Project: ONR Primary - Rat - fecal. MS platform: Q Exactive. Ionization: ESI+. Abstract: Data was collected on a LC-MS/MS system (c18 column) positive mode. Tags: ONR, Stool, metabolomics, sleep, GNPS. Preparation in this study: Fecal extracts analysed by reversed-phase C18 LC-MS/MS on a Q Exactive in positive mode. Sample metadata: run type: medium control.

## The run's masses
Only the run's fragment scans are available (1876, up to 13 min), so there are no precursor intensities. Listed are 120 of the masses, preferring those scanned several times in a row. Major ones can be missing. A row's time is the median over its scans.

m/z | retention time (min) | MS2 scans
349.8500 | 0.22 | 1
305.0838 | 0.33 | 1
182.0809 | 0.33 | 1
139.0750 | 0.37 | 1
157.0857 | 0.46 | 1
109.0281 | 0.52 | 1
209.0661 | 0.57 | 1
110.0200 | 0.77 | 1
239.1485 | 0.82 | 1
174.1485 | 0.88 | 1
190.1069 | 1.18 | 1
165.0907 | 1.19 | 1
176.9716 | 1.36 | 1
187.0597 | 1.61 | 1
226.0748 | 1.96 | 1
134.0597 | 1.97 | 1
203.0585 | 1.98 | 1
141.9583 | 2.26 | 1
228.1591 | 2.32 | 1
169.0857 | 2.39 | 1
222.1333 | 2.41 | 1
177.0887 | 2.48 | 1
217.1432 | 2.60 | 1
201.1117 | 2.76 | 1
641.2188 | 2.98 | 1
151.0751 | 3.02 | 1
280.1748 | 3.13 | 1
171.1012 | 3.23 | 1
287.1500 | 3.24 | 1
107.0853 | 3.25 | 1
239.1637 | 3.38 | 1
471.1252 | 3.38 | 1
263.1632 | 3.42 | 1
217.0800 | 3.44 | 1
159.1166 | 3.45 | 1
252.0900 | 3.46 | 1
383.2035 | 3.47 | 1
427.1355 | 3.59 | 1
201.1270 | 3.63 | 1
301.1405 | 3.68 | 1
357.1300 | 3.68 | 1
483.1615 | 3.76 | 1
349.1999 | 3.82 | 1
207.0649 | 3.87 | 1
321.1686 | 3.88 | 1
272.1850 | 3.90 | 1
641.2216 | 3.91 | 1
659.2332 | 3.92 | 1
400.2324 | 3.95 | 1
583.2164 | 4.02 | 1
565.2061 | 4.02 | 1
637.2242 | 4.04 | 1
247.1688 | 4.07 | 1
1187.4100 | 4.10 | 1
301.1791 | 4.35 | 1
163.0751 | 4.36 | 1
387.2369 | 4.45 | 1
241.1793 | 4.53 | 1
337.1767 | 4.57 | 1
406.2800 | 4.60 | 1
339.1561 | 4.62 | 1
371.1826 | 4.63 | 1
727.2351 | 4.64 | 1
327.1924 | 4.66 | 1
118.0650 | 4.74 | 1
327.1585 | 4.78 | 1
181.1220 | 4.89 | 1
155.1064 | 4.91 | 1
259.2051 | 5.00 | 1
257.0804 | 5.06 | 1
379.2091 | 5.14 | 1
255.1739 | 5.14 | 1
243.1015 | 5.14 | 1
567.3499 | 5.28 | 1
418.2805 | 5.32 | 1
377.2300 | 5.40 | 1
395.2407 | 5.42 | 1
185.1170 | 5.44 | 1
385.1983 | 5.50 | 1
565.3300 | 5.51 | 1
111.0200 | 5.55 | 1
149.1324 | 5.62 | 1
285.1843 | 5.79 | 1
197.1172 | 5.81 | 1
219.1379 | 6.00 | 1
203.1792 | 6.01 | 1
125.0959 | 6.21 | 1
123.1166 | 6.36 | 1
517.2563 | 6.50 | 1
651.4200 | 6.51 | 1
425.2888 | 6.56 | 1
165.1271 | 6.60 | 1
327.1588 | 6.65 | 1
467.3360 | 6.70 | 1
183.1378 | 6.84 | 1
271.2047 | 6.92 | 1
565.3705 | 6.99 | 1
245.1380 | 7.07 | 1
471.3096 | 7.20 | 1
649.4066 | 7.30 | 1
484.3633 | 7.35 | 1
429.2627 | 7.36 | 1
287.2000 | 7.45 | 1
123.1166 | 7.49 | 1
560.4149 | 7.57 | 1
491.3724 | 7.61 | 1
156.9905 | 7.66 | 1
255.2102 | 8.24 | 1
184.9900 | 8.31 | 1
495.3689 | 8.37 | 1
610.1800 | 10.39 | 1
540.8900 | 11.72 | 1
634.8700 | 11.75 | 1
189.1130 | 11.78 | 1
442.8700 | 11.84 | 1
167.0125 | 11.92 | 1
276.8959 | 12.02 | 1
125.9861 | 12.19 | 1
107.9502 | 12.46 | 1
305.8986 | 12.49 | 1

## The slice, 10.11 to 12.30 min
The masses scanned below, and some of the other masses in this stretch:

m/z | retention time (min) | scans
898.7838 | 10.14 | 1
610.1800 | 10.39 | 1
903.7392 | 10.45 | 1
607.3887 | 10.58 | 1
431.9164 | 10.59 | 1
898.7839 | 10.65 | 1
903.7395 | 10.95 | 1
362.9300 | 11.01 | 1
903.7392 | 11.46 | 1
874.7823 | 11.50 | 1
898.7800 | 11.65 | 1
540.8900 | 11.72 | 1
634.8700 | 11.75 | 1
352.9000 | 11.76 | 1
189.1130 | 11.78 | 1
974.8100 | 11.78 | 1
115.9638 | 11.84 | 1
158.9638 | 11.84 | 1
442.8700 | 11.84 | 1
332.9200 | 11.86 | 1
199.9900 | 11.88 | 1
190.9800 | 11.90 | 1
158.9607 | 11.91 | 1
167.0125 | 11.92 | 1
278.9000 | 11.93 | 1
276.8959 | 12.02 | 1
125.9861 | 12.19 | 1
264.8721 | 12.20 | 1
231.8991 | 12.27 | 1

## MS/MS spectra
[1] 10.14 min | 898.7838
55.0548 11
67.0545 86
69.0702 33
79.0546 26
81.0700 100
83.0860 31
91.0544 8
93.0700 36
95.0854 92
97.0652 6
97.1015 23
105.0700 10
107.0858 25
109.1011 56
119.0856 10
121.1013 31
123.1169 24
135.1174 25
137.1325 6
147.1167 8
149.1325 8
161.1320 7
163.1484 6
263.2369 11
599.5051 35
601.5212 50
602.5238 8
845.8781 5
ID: Assigned product ions: 95.0854 C7H11+, 81.0700 C6H9+, 67.0545 C5H7+. triacylglycerol; TG 54:5; C57H100O6; [M+NH4]+.

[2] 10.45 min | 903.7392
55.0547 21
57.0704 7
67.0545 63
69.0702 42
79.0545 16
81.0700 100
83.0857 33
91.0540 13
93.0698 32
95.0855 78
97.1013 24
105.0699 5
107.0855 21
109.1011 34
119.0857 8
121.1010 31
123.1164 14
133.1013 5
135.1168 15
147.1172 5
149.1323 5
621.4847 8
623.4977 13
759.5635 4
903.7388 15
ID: Assigned ions: 95.0855 C7H11+, 81.0700 C6H9+, 69.0702 C5H9+, 67.0545 C5H7+. Ion C57H100NaO6+, likely [M+Na]+ of C57H100O6; structure open. Likely class: Glycerolipids.

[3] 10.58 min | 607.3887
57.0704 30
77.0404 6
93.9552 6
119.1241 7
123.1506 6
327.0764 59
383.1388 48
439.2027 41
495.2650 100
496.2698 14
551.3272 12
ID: Ion C38H56O4P+, likely [M+H]+ of C38H55O4P; structure open. Likely class: Organic phosphoric acids and derivatives.
Ranked candidates for C38H55O4P [M+H]+:
  CC(C)(C)c1ccc(OP(=O)(Oc2ccc(C(C)(C)C)cc2C(C)(C)C)Oc2ccc(C(C)(C)C)cc2C(C)(C)C)cc1 (in silico), p=0.15
  (2-tert-butylphenyl) bis(2,4-ditert-butylphenyl) phosphate, CC(C)(C)c1ccc(OP(=O)(Oc2ccccc2C(C)(C)C)Oc2ccc(C(C)(C)C)cc2C(C)(C)C)c(C(C)(C)C)c1, p=0.14
  not listed, p=0.71

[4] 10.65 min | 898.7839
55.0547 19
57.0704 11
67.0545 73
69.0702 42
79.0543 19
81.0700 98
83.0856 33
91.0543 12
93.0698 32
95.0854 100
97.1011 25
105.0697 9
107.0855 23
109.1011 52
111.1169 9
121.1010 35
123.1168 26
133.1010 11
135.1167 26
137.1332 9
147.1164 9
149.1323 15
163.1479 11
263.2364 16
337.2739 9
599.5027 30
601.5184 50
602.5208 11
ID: Assigned ions: 95.0854 C7H11+, 81.0700 C6H9+, 67.0545 C5H7+. [M+NH4]+ of TG 54:5, C57H100O6 (rule-based lipid annotation).

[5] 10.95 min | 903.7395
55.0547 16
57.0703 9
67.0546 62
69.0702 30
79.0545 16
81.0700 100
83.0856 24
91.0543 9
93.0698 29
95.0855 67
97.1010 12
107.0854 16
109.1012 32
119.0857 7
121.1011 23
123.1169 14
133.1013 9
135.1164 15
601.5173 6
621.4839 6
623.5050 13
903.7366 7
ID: Assigned product ions: 109.1012 C8H13+, 95.0855 C7H11+, 81.0700 C6H9+, 67.0546 C5H7+. Ion C57H100NaO6+, likely [M+Na]+ of C57H100O6; structure open. Likely class: Glycerolipids.

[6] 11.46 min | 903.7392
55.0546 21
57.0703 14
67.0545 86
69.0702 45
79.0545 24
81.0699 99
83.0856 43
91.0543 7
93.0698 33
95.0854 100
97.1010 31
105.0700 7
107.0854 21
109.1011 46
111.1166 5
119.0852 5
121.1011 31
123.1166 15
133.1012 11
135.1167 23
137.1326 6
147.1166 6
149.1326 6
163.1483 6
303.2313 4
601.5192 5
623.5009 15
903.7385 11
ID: Peaks explained: 109.1011 C8H13+, 95.0854 C7H11+, 81.0699 C6H9+, 67.0545 C5H7+. Ion C57H100NaO6+, likely [M+Na]+ of C57H100O6; structure open. Likely class: Glycerolipids.

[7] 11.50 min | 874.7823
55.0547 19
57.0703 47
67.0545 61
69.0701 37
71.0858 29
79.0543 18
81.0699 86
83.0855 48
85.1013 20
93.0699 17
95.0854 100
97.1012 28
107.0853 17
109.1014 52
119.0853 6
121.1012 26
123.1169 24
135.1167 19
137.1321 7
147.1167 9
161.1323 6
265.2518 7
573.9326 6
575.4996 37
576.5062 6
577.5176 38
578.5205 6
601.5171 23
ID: Fragment formulas: 95.0854 C7H11+, 81.0699 C6H9+, 67.0545 C5H7+. Ion formula probably C55H104NO6+.

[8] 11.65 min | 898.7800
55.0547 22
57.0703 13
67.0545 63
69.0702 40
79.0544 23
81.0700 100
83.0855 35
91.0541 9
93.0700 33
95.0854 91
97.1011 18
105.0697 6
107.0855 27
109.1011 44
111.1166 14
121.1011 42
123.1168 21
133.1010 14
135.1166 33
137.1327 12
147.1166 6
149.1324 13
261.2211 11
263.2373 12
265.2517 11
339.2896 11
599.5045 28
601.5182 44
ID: Peaks explained: 95.0854 C7H11+, 81.0700 C6H9+, 67.0545 C5H7+. Ion formula probably C57H104NO6+.

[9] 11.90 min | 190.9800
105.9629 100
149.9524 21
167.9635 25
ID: Likely inorganic or metal-containing ion.

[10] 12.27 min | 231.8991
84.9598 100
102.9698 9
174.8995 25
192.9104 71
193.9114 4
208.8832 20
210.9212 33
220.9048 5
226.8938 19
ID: Likely inorganic or metal-containing ion.

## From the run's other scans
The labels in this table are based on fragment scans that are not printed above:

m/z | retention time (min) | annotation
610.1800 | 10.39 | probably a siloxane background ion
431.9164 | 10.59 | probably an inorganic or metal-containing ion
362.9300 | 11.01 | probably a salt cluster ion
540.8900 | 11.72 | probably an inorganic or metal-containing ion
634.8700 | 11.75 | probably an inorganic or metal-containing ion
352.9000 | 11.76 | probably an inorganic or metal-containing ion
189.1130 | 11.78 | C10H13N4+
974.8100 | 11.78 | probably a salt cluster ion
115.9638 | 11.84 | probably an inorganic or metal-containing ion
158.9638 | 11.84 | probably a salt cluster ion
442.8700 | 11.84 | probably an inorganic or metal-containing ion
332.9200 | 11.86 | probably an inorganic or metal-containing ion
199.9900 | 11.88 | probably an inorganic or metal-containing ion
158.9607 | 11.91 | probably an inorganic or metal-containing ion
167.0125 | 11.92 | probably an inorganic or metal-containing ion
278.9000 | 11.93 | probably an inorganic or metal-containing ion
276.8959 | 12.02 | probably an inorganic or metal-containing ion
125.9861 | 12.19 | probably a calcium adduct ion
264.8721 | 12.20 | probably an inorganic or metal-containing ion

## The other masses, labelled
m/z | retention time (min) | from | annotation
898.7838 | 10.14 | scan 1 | TG 54:5, C57H100O6 [M+NH4]+
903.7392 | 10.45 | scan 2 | probably C57H100O6 [M+Na]+
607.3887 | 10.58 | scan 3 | probably C38H55O4P [M+H]+
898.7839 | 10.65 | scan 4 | TG 54:5, C57H100O6 [M+NH4]+
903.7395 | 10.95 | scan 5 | probably C57H100O6 [M+Na]+
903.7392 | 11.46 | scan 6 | probably C57H100O6 [M+Na]+
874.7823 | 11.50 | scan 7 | tentatively C55H104NO6+
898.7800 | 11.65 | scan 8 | tentatively C57H104NO6+
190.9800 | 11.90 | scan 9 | probably an inorganic or metal-containing ion
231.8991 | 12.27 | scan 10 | probably an inorganic or metal-containing ion